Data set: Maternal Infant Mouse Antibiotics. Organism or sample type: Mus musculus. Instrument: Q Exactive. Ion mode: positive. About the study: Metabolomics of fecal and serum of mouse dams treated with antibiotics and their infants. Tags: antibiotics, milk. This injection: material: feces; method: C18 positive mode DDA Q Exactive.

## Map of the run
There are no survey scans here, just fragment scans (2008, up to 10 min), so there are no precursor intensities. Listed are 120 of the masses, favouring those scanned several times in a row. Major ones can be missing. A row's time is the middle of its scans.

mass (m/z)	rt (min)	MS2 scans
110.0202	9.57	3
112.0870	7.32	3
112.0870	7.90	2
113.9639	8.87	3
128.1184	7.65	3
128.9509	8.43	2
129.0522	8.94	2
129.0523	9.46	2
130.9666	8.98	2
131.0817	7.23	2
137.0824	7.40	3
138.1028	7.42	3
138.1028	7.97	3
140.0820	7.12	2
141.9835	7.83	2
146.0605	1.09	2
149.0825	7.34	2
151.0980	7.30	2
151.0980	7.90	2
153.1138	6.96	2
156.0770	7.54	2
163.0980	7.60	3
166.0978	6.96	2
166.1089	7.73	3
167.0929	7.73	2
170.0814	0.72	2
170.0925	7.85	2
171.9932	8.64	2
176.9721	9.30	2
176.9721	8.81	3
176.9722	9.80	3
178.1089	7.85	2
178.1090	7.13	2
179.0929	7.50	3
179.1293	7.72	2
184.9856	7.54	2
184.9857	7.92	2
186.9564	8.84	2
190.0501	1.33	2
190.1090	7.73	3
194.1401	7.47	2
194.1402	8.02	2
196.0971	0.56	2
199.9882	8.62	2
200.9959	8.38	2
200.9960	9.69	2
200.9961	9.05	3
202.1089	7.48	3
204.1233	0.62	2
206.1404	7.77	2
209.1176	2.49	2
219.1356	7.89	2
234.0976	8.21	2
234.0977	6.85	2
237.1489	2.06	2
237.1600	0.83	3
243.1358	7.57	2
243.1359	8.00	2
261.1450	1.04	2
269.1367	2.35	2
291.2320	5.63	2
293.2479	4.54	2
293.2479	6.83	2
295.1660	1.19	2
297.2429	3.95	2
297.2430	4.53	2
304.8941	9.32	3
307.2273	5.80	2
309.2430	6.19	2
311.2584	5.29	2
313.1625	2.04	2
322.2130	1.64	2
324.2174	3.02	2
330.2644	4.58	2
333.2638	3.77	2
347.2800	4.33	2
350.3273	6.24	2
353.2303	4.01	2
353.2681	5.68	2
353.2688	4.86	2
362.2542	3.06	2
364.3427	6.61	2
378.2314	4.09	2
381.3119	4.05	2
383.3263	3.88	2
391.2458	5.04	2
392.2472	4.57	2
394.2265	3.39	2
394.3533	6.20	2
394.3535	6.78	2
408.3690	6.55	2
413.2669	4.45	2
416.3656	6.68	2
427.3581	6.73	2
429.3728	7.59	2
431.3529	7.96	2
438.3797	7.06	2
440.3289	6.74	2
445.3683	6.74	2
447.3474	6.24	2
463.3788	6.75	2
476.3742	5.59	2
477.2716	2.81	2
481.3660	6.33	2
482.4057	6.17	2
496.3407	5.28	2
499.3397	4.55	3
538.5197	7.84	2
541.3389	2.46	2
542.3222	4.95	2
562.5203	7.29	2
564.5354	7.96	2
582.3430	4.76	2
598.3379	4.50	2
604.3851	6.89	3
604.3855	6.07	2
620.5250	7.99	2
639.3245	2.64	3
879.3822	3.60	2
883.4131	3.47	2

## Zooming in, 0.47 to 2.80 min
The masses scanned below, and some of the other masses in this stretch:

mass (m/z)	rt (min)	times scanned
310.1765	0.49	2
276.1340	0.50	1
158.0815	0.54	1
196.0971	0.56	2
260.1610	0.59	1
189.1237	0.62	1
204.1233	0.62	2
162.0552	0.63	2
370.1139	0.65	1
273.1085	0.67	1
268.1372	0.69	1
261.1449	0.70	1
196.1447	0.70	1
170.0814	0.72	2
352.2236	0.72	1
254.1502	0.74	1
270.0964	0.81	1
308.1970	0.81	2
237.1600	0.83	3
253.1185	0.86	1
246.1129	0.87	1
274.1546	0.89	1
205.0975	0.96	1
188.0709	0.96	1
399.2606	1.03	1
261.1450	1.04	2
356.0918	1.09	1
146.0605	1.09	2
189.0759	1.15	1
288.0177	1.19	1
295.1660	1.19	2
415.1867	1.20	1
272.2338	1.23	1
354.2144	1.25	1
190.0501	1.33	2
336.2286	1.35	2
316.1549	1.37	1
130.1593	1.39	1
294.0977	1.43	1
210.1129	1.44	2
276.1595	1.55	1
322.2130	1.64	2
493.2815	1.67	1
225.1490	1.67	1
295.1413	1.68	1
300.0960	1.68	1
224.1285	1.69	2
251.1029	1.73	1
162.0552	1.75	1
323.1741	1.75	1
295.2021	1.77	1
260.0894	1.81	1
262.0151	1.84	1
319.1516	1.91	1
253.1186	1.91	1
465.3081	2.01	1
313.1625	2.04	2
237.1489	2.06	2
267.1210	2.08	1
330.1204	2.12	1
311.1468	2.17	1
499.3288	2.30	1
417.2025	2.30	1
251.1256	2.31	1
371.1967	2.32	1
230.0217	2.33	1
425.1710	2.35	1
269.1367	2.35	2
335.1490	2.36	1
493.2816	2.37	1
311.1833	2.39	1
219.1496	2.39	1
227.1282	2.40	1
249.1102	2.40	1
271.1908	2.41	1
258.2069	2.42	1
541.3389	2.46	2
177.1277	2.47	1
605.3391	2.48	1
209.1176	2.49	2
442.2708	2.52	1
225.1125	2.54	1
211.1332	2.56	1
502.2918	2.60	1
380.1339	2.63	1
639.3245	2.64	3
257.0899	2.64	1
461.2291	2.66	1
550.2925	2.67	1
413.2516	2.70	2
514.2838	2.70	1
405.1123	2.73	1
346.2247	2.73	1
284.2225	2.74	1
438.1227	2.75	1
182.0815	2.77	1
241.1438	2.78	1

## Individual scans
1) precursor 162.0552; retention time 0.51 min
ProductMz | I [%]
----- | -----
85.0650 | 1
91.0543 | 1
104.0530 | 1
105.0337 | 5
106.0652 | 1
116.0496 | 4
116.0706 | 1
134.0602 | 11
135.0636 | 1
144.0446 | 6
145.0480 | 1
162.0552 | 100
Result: The ion is C9H8NO2+.
Assigned peaks: 162.0552 precursor; 144.0446 C9H6NO+ (H2O lost); 134.0602 C8H8NO+ (CO lost); 116.0496 C8H6N+ (CH2O2 lost); 106.0652 C7H8N+ (C2O2 lost); 105.0337 C7H5O+ (C2H3NO lost); 91.0543 C7H7+ (C2HNO2 lost)

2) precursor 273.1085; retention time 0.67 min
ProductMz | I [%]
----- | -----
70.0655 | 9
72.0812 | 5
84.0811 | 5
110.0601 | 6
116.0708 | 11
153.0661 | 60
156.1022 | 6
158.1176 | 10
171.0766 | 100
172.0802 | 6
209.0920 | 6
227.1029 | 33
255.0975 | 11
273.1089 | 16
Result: Ion C11H17N2O6+, likely [M+H]+ of C11H16N2O6; structure open.
Assigned peaks: 273.1089 precursor; 255.0975 C11H15N2O5+ (H2O lost); 227.1029 C10H15N2O4+ (CH2O2 lost); 209.0920 C10H13N2O3+ (CH2O2 + H2O lost); 171.0766 C7H11N2O3+; 158.1176 C8H16NO2+; 156.1022 C8H14NO2+; 153.0661 C7H9N2O2+; 116.0708 C5H10NO2+; 110.0601 C6H8NO+; 84.0811 C5H10N+; 72.0812 C4H10N+; 70.0655 C4H8N+

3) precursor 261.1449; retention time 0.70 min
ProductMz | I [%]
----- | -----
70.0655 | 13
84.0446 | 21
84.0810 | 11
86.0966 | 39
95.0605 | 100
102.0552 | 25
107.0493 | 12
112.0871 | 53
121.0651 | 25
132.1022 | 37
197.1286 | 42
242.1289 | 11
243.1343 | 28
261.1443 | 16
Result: Ion C11H21N2O5+, likely [M+H]+ of C11H20N2O5; structure open.
Possible structures for C11H20N2O5 [M+H]+ (probability): 11% Glu-Leu, CC(C)CC(NC(=O)C(N)CCC(=O)O)C(=O)O; 89% not listed
Assigned peaks: 261.1443 precursor; 243.1343 C11H19N2O4+ (H2O lost); 197.1286 C10H17N2O2+ (CH2O2 + H2O lost); 132.1022 C6H14NO2+; 121.0651 C8H9O+; 107.0493 C7H7O+; 102.0552 C4H8NO2+; 95.0605 C5H7N2+; 86.0966 C5H12N+; 84.0810 C5H10N+; 84.0446 C4H6NO+; 70.0655 C4H8N+

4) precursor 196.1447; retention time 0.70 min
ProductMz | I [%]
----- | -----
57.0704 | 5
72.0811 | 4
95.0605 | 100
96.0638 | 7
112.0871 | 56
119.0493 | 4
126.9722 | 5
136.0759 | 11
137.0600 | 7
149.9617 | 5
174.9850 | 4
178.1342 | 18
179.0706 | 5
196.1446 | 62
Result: Ion C10H18N3O+, likely [M+H]+ of C10H17N3O; structure open. Likely class: Fatty Acyls.
Assigned peaks: 196.1446 precursor; 178.1342 C10H16N3+ (H2O lost); 136.0759 C8H10NO+ (C2H8N2 lost); 112.0871 C5H10N3+ (C5H8O lost); 95.0605 C5H7N2+; 57.0704 C4H9+

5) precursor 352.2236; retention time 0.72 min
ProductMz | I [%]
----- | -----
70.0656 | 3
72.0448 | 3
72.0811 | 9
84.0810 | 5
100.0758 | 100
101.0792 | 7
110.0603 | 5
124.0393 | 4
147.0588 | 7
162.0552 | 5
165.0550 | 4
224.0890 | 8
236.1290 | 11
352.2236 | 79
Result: Ion C18H30N3O4+, likely [M+H]+ of C18H29N3O4; structure open.
Possible structures for C18H29N3O4 [M+H]+ (probability): 19% CC(=O)NCCCNCCCCNC(=O)CCc1ccc(O)c(O)c1 (in silico); 81% not listed
Assigned peaks: 352.2236 precursor; 236.1290 C13H18NO3+; 162.0552 C9H8NO2+; 110.0603 C6H8NO+; 100.0758 C5H10NO+; 84.0810 C5H10N+; 72.0811 C4H10N+

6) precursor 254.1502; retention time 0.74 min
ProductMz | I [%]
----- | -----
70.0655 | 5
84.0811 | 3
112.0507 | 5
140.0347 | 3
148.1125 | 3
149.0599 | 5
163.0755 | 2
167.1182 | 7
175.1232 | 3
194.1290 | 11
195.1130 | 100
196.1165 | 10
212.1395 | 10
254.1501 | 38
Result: Ion C12H20N3O3+, likely [M+H]+ of C12H19N3O3; structure open. Likely class: Carboxylic acids and derivatives.
Possible structures for C12H19N3O3 [M+H]+ (probability): 22% CC(=O)NCCCC1NC(=O)C2CCCN2C1=O (in silico); 78% not listed
Assigned peaks: 254.1501 precursor; 212.1395 C10H18N3O2+ (C2H2O lost); 195.1130 C10H15N2O2+ (C2H5NO lost); 194.1290 C10H16N3O+ (C2H4O2 lost); 167.1182 C9H15N2O+ (C3H5NO2 lost); 149.0599 C9H9O2+; 112.0507 C4H6N3O+; 70.0655 C4H8N+

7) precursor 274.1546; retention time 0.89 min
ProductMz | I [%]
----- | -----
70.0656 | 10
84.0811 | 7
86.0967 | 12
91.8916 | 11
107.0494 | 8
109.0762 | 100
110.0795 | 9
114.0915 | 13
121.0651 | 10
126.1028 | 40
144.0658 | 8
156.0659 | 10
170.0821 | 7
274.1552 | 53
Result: By mass alone: 126.1028 C6H12N3+, 121.0651 C8H9O+, 114.0915 C6H12NO+, 109.0762 C6H9N2+, 107.0494 C7H7O+, 86.0967 C5H12N+, 84.0811 C5H10N+, 70.0656 C4H8N+.

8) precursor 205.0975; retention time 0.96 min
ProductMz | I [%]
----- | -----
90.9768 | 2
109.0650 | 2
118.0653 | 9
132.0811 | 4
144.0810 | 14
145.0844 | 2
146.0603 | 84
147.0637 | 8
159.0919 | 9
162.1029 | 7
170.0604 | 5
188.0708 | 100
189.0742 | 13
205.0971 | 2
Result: Tryptophan, C11H12N2O2, [M+H]+, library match (level 2). SMILES NC(Cc1c[nH]c2ccccc12)C(=O)O The isomer O=C(O)CNCc1c[nH]c2ccccc12 fits about as well.
Assigned peaks: 205.0971 precursor; 188.0708 C11H10NO2+ (NH3 lost); 170.0604 C11H8NO+ (H2O + NH3 lost); 159.0919 C10H11N2+ (CH2O2 lost); 146.0603 C9H8NO+ (C2H5NO lost); 144.0810 C10H10N+ (CH3NO2 lost); 132.0811 C9H10N+ (C2H3NO2 lost); 118.0653 C8H8N+ (C3H5NO2 lost)

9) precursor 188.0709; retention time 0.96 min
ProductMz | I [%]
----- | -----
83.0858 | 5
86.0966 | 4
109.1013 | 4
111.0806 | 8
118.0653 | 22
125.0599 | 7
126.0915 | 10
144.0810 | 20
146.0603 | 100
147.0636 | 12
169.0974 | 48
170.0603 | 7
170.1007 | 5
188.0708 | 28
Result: Comes out with scan 8, and the two masses fit one molecule, C11H12N2O2, as [M+H]+ there and [M+H-NH3]+ here. The ion is then C11H10NO2+.
Assigned peaks: 188.0708 precursor; 170.0603 C11H8NO+ (H2O lost); 146.0603 C9H8NO+ (C2H2O lost); 144.0810 C10H10N+ (CO2 lost); 118.0653 C8H8N+ (C3H2O2 lost)

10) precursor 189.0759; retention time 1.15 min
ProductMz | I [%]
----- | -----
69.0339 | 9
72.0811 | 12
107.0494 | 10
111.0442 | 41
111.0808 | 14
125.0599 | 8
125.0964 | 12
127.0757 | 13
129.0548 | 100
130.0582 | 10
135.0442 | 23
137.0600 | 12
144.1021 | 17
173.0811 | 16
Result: The ion is C8H13O5+.
Assigned peaks: 135.0442 C8H7O2+ (3 H2O lost); 129.0548 C6H9O3+ (C2H4O2 lost); 127.0757 C7H11O2+ (CH2O3 lost); 125.0599 C7H9O2+ (CH2O2 + H2O lost); 111.0808 C7H11O+ (CH2O4 lost); 111.0442 C6H7O2+ (C2H6O3 lost); 107.0494 C7H7O+; 69.0339 C4H5O+

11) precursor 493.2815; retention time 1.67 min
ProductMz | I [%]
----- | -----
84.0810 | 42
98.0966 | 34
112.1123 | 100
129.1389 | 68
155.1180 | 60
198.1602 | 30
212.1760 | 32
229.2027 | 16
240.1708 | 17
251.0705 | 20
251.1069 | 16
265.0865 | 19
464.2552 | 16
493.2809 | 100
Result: Tentatively O=C1C2c3cc(ccc3OC2c2ccc(O)cc2)C2CC(O)=NCCCN1CCCCNCCCN2 or a related isomer (C28H36N4O4, [M+H]+).
Possible structures for C28H36N4O4 [M+H]+ (probability): 36% O=C1C2c3cc(ccc3OC2c2ccc(O)cc2)C2CC(O)=NCCCN1CCCCNCCCN2; 12% O=C1CC2NCCCNCCCCN(CCCN1)C(=O)C1c3c(cccc32)OC1c1ccc(O)cc1; 9% O=C1CC2NCCCNCCCCN(CCCN1)C(=O)C=Cc1ccc(O)c(c1)Oc1ccc2cc1; 6% O=C1CC2NCCCCNCCCN(CCCN1)C(=O)C1c3cc2ccc3OC1c1ccc(O)cc1; 37% not listed
Assigned peaks: 493.2809 precursor; 464.2552 C27H34N3O4+ (CH3N lost); 265.0865 C17H13O3+; 251.1069 C17H15O2+; 251.0705 C16H11O3+; 240.1708 C12H22N3O2+; 229.2027 C11H25N4O+; 212.1760 C11H22N3O+; 198.1602 C10H20N3O+; 155.1180 C8H15N2O+; 129.1389 C7H17N2+; 112.1123 C7H14N+; 98.0966 C6H12N+; 84.0810 C5H10N+

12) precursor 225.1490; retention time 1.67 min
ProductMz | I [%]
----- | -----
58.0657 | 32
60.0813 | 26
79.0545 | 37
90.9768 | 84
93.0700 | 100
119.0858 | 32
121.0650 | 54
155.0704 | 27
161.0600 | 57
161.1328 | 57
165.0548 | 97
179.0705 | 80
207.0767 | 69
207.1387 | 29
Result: The ion is C13H21O3+.

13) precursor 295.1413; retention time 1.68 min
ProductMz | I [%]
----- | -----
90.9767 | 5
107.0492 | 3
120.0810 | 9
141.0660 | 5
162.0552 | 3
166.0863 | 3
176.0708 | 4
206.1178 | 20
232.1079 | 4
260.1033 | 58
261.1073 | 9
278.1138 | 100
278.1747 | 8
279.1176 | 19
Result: Ion C13H19N4O4+, likely [M+NH4]+ of C13H15N3O4; structure open.
Assigned peaks: 278.1138 C13H16N3O4+ (NH3 lost); 260.1033 C13H14N3O3+ (H2O + NH3 lost); 206.1178 C12H16NO2+ (CH3N3O2 lost); 141.0660 C6H9N2O2+; 120.0810 C8H10N+

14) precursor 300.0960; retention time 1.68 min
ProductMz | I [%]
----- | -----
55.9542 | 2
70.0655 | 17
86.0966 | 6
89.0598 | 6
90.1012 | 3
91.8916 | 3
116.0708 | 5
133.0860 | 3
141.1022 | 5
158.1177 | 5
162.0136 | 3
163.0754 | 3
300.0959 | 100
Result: Appears at about the same time as scan 13, and the two masses fit one molecule, C13H15N3O4, as [M+NH4]+ there and [M+Na]+ here. The ion is then C13H15N3NaO4+.
Assigned peaks: 300.0959 precursor; 163.0754 C10H11O2+; 141.1022 C7H13N2O+; 116.0708 C5H10NO2+; 89.0598 C4H9O2+; 86.0966 C5H12N+; 70.0655 C4H8N+

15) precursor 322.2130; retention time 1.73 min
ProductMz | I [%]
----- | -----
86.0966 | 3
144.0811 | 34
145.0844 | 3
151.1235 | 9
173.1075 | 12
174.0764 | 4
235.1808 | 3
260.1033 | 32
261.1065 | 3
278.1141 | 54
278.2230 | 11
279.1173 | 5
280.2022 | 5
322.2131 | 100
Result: Best ion formula, uncertain: C17H28N3O3+. This scan alone may not settle the call.

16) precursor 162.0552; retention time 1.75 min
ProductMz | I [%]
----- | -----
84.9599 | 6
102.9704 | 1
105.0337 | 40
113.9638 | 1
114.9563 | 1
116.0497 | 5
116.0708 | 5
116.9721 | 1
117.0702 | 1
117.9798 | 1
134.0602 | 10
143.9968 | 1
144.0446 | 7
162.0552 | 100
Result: The ion is C9H8NO2+. This scan alone may not settle the call.
Assigned peaks: 162.0552 precursor; 144.0446 C9H6NO+ (H2O lost); 134.0602 C8H8NO+ (CO lost); 116.0497 C8H6N+ (CH2O2 lost); 105.0337 C7H5O+ (C2H3NO lost)

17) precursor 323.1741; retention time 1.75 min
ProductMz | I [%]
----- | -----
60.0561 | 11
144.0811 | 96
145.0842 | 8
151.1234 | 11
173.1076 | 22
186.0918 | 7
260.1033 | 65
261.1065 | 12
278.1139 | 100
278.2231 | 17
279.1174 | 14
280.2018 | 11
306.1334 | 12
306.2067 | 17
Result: By mass alone: 173.1076 C11H13N2+, 151.1234 C9H15N2+, 144.0811 C10H10N+.

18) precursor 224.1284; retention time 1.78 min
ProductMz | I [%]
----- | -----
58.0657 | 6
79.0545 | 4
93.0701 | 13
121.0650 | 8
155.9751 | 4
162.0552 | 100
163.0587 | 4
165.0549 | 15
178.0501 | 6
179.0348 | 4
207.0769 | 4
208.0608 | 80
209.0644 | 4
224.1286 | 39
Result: The ion is C12H18NO3+. This scan alone may not settle the call.
Assigned peaks: 224.1286 precursor; 165.0549 C9H9O3+ (C3H9N lost); 162.0552 C9H8NO2+; 121.0650 C8H9O+; 93.0701 C7H9+; 79.0545 C6H7+; 58.0657 C3H8N+

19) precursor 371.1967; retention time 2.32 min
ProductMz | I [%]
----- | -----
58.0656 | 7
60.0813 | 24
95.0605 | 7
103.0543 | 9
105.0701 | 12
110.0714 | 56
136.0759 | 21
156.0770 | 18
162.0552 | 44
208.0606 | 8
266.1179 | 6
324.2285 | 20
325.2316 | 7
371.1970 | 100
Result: Ion C21H27N2O4+, likely [M]+ of C21H27N2O4; structure open. This scan alone may not settle the call.
Possible structures for C21H27N2O4 [M]+ (probability): 18% C[N+](C)(C)C(Cc1ccc(O)cc1)C(=O)NC(Cc1ccccc1)C(=O)O (in silico); 82% not listed
Assigned peaks: 371.1970 precursor; 266.1179 C17H16NO2+; 208.0606 C10H10NO4+; 162.0552 C9H8NO2+; 136.0759 C8H10NO+; 105.0701 C8H9+; 103.0543 C8H7+; 95.0605 C5H7N2+; 60.0813 C3H10N+; 58.0656 C3H8N+

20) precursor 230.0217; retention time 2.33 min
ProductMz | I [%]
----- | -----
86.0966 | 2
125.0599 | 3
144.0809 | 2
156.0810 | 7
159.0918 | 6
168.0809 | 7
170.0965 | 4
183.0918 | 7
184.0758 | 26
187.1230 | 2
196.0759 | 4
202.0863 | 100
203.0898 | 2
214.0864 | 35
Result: Best ion formula, uncertain: C10H9KNO3+. Another ion of the same compound would help confirm this. Much of the strong signal is not assigned to this ion.

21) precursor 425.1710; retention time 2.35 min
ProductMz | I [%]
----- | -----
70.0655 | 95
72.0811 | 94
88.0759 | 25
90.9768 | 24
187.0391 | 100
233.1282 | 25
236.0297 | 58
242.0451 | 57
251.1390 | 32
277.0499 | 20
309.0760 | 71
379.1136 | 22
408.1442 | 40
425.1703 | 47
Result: Losses from the precursor: NH3 to 408.1442. Formula candidates: C23H25N2O6+ 0.81; C15H29N4O8S+ 0.18. The first would be C23H24N2O6 as [M+H]+. Assuming C23H25N2O6+: fragment formulas: 408.1442 C23H22NO6+, 309.0760 C18H13O5+, 277.0499 C17H9O4+, 251.1390 C13H19N2O3+, 242.0451 C13H8NO4+, 233.1282 C13H17N2O2+, 187.0391 C11H7O3+, 88.0759 C4H10NO+, 72.0811 C4H10N+, 70.0655 C4H8N+.

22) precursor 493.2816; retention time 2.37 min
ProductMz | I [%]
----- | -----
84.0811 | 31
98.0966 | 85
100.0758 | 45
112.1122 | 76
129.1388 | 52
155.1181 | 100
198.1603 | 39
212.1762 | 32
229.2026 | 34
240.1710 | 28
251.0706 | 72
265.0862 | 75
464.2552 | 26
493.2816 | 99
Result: Tentatively O=C1C2c3cc(ccc3OC2c2ccc(O)cc2)C2CC(O)=NCCCN1CCCCNCCCN2 or a related isomer (C28H36N4O4, [M+H]+).
Possible structures for C28H36N4O4 [M+H]+ (probability): 37% O=C1C2c3cc(ccc3OC2c2ccc(O)cc2)C2CC(O)=NCCCN1CCCCNCCCN2; 6% O=C1CC2NCCCNCCCCN(CCCN1)C(=O)C=Cc1ccc(O)c(c1)Oc1ccc2cc1; 4% O=C1CC2NCCCCNCCCN(CCCN1)C(=O)C1c3cc2ccc3OC1c1ccc(O)cc1; 4% O=C1CC2NCCCNCCCCN(CCCN1)C(=O)C1c3c(cccc32)OC1c1ccc(O)cc1; 49% not listed
Assigned peaks: 493.2816 precursor; 464.2552 C27H34N3O4+ (CH3N lost); 265.0862 C17H13O3+; 251.0706 C16H11O3+; 240.1710 C12H22N3O2+; 229.2026 C11H25N4O+; 212.1762 C11H22N3O+; 198.1603 C10H20N3O+; 155.1181 C8H15N2O+; 129.1388 C7H17N2+; 112.1122 C7H14N+; 100.0758 C5H10NO+; 98.0966 C6H12N+; 84.0811 C5H10N+

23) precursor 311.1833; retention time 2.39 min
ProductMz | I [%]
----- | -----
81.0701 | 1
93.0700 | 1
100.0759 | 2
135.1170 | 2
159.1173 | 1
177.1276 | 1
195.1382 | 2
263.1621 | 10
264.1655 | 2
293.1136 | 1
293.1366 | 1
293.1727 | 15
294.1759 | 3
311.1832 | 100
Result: Ion C15H28NaO5+, likely [M+Na]+ of C15H28O5; structure open.
Assigned peaks: 311.1832 precursor; 293.1727 C15H26NaO4+ (H2O lost); 263.1621 C14H24NaO3+ (CH4O2 lost); 195.1382 C12H19O2+; 177.1276 C12H17O+; 159.1173 C12H15+; 135.1170 C10H15+; 93.0700 C7H9+; 81.0701 C6H9+

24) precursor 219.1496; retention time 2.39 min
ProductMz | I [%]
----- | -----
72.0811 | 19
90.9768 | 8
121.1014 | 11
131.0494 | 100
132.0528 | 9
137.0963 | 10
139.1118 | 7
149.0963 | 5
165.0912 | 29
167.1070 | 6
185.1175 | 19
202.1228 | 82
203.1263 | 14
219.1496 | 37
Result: Tentatively Cinnamoyl putrescin, NCCCCNC(=O)C=Cc1ccccc1 (C13H18N2O, [M+H]+). Likely class: Cinnamic acids and derivatives.
Possible structures for C13H18N2O [M+H]+ (probability): 61% Cinnamoyl putrescin, NCCCCNC(=O)C=Cc1ccccc1; 39% not listed
Assigned peaks: 219.1496 precursor; 202.1228 C13H16NO+ (NH3 lost); 149.0963 C10H13O+ (C3H6N2 lost); 139.1118 C9H15O+ (C4H4N2 lost); 137.0963 C9H13O+ (C4H6N2 lost); 131.0494 C9H7O+ (C4H12N2 lost); 72.0811 C4H10N+

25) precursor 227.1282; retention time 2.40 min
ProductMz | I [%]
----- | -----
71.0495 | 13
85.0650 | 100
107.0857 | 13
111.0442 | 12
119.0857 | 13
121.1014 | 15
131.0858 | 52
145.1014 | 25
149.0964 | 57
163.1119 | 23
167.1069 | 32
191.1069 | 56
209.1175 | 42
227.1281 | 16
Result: Level 3: C12H18O4 | [M+H]+ | 12-hydroxyjasmonic acid or isomer | O=C(O)CC1CCC(=O)C1CC=CCCO.
Assigned peaks: 227.1281 precursor; 209.1175 C12H17O3+ (H2O lost); 191.1069 C12H15O2+ (2 H2O lost); 167.1069 C10H15O2+ (C2H4O2 lost); 163.1119 C11H15O+ (CH2O2 + H2O lost); 149.0964 C10H13O+ (C2H6O3 lost); 145.1014 C11H13+; 131.0858 C10H11+; 119.0857 C9H11+; 111.0442 C6H7O2+; 85.0650 C5H9O+; 71.0495 C4H7O+

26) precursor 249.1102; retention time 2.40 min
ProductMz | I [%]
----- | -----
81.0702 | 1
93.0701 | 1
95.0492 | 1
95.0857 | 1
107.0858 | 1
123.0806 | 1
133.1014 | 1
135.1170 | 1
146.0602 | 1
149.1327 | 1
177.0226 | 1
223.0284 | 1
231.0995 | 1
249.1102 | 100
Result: Comes out with scan 25, and together they fit one molecule, C12H18O4, as [M+H]+ there and [M+Na]+ here. The ion is then C12H18NaO4+.
Assigned peaks: 249.1102 precursor; 231.0995 C12H16NaO3+ (H2O lost); 135.1170 C10H15+; 133.1014 C10H13+; 123.0806 C8H11O+; 107.0858 C8H11+; 95.0857 C7H11+; 95.0492 C6H7O+; 93.0701 C7H9+; 81.0702 C6H9+

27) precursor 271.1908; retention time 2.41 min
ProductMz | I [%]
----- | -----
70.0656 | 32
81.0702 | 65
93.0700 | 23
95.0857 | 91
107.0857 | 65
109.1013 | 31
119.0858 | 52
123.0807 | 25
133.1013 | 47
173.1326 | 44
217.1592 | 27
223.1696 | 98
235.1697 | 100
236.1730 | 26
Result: Losses from the precursor: 2 H2O to 235.1697, 3 H2O to 217.1592. By mass alone: 123.0807 C8H11O+, 109.1013 C8H13+, 107.0857 C8H11+, 95.0857 C7H11+, 93.0700 C7H9+, 81.0702 C6H9+, 70.0656 C4H8N+. Commonly read as 70.0656 (proline immonium), though other structures fit.

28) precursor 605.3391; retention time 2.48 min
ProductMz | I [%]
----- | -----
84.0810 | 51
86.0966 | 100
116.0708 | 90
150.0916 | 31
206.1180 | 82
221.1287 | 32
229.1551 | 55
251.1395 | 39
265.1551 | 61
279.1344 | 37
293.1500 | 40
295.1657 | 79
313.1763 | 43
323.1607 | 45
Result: Ion C27H49N4O11+, likely [M+H]+ of C27H48N4O11; structure open.
Assigned peaks: 323.1607 C16H23N2O5+; 313.1763 C15H25N2O5+; 295.1657 C15H23N2O4+; 293.1500 C15H21N2O4+; 279.1344 C14H19N2O4+; 265.1551 C14H21N2O3+; 251.1395 C13H19N2O3+; 229.1551 C11H21N2O3+; 221.1287 C12H17N2O2+; 206.1180 C12H16NO2+; 150.0916 C9H12NO+; 116.0708 C5H10NO2+; 86.0966 C5H12N+; 84.0810 C5H10N+

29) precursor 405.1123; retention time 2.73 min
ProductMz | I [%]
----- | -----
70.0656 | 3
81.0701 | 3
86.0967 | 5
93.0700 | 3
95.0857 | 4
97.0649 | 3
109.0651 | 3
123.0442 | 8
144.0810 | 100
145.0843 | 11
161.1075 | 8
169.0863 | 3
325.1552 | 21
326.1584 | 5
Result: Losses from the precursor: SO3 to 325.1552. Formula candidates: C19H21N2O6S+ 0.76. The first would be C19H20N2O6S as [M+H]+. Assuming C19H21N2O6S+: fragments: 325.1552 C19H21N2O3+, 161.1075 C10H13N2+, 144.0810 C10H10N+, 123.0442 C7H7O2+, 95.0857 C7H11+, 86.0967 C5H12N+.

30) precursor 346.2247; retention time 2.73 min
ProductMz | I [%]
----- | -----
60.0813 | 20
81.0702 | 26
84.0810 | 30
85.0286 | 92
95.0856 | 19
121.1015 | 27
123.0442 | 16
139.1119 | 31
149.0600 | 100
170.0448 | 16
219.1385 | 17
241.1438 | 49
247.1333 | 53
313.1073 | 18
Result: By mass alone: 139.1119 C9H15O+, 123.0442 C7H7O2+, 95.0856 C7H11+, 85.0286 C4H5O2+, 84.0810 C5H10N+, 81.0702 C6H9+, 60.0813 C3H10N+. Commonly read as 85.0286 (the acylcarnitine marker), 84.0810 (lysine or pipecolate immonium), though other structures fit.

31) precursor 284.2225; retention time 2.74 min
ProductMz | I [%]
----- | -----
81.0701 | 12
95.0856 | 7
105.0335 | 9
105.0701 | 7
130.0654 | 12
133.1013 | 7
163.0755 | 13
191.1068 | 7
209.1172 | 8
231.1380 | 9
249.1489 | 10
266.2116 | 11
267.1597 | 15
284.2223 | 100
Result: Best ion formula, uncertain: C16H30NO3+.
Possible structures for C16H26O3 [M+NH4]+ (probability): 25% COC(=O)C=C(C)CCC=C(C)CCC1OC1(C)C; 75% not listed
Assigned peaks: 284.2223 precursor; 266.2116 C16H28NO2+ (H2O lost); 133.1013 C10H13+; 130.0654 C9H8N+; 105.0701 C8H9+; 105.0335 C7H5O+; 95.0856 C7H11+; 81.0701 C6H9+

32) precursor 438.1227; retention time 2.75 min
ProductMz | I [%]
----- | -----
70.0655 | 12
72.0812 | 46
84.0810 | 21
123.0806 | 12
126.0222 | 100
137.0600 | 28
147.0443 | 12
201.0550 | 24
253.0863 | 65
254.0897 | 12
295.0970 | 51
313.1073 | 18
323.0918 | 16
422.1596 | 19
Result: By mass alone: 137.0600 C8H9O2+, 123.0806 C8H11O+, 84.0810 C5H10N+, 72.0812 C4H10N+, 70.0655 C4H8N+. Commonly read as 84.0810 (lysine or pipecolate immonium), though other structures fit. Formula candidates: C20H24NO8S+ 0.44.

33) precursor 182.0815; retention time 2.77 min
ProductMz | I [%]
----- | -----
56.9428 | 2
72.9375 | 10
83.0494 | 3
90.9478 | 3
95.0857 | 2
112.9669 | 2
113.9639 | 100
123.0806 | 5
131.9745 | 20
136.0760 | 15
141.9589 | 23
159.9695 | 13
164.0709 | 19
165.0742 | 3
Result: Best ion formula, uncertain: C9H12NO3+. Much of the strong signal is not assigned to this ion.

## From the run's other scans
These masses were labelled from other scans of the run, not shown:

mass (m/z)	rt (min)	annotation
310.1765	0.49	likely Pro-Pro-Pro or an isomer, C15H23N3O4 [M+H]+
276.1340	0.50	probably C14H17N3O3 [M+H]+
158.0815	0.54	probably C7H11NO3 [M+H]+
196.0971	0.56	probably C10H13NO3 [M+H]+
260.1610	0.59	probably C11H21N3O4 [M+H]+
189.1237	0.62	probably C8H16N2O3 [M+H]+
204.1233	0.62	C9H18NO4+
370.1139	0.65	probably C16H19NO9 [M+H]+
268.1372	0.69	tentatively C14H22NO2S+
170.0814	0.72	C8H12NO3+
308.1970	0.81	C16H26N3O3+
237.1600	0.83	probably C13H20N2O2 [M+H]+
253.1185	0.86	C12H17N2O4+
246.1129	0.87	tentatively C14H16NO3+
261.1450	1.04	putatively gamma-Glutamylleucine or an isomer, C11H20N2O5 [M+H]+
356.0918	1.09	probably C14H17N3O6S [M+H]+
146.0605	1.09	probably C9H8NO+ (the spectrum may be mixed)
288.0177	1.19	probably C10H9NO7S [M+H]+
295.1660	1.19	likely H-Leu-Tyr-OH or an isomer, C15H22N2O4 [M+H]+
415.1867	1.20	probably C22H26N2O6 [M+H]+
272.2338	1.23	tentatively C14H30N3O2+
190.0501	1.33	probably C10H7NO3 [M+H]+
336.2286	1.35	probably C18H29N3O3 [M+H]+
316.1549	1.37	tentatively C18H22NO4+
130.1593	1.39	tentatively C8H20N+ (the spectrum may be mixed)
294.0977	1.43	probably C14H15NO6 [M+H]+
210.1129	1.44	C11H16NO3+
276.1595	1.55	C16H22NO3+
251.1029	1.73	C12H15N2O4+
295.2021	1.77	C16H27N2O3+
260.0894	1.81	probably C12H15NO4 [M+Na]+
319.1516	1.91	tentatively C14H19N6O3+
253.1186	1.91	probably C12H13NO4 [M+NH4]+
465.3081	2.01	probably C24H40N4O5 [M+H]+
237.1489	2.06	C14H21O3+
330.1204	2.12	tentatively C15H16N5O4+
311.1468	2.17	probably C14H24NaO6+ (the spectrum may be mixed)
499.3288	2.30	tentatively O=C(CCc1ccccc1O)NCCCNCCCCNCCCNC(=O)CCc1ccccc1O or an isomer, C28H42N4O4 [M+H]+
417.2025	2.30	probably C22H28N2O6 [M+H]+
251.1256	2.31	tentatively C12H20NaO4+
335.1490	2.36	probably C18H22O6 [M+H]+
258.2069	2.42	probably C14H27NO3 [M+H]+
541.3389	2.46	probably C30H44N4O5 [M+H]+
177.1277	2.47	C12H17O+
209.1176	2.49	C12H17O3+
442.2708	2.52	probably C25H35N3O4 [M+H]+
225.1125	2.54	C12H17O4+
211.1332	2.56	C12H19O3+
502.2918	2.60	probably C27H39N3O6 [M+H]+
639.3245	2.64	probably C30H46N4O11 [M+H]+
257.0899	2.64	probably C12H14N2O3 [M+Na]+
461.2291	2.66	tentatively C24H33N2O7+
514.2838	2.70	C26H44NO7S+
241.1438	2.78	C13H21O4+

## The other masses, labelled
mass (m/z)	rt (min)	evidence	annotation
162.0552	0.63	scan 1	C9H8NO2+
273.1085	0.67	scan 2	probably C11H16N2O6 [M+H]+
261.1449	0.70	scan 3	probably C11H20N2O5 [M+H]+
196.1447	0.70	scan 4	probably C10H17N3O [M+H]+
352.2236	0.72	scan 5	probably C18H29N3O4 [M+H]+
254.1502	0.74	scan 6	probably C12H19N3O3 [M+H]+
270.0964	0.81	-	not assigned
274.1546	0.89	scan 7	not assigned
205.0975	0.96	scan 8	putatively Tryptophan or an isomer, C11H12N2O2 [M+H]+
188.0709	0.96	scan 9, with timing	probably [M+H-NH3]+ of the molecule that gives 205.0975 (putatively Tryptophan or an isomer)
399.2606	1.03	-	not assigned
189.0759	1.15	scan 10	C8H13O5+
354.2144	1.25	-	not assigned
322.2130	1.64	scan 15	tentatively C17H28N3O3+
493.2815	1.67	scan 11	tentatively O=C1C2c3cc(ccc3OC2c2ccc(O)cc2)C2CC(O)=NCCCN1CCCCNCCCN2 or an isomer, C28H36N4O4 [M+H]+
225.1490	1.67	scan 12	probably C13H21O3+
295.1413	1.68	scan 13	probably C13H15N3O4 [M+NH4]+
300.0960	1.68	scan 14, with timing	probably [M+Na]+ of the molecule that gives 295.1413 (C13H15N3O4)
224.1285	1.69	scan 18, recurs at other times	probably C12H18NO3+ (perhaps background, or a peak's tail)
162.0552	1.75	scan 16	probably C9H8NO2+
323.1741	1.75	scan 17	not assigned
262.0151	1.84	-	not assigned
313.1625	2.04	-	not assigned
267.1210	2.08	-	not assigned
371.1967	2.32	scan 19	probably C21H27N2O4 [M]+
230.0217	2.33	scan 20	tentatively C10H9KNO3+ (the spectrum may be mixed)
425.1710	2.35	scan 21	not assigned
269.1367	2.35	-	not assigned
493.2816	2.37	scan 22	tentatively O=C1C2c3cc(ccc3OC2c2ccc(O)cc2)C2CC(O)=NCCCN1CCCCNCCCN2 or an isomer, C28H36N4O4 [M+H]+
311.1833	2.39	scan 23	probably C15H28O5 [M+Na]+
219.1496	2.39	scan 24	tentatively Cinnamoyl putrescin, C13H18N2O [M+H]+
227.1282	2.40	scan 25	tentatively 12-hydroxyjasmonic acid or an isomer, C12H18O4 [M+H]+
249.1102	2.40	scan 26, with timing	probably [M+Na]+ of the molecule that gives 227.1282 (tentatively 12-hydroxyjasmonic acid or an isomer)
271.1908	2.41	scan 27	not assigned
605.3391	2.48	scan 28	probably C27H48N4O11 [M+H]+
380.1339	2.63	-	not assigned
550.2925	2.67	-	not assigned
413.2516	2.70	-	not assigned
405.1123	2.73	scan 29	not assigned
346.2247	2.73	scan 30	not assigned
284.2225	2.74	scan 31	tentatively C16H30NO3+
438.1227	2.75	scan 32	not assigned
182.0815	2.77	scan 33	tentatively C9H12NO3+ (the spectrum may be mixed)

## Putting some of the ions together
- At 0.96 min, 2 masses probably come from one molecule, putatively Tryptophan or an isomer (C11H12N2O2): 205.0975 [M+H]+ and 188.0709 [M+H-NH3]+.
- At 1.68 min, 2 masses probably come from one molecule, C13H15N3O4: 295.1413 [M+NH4]+ and 300.0960 [M+Na]+.
- At 2.40 min, 2 masses probably come from one molecule, tentatively 12-hydroxyjasmonic acid or an isomer (C12H18O4): 227.1282 [M+H]+ and 249.1102 [M+Na]+.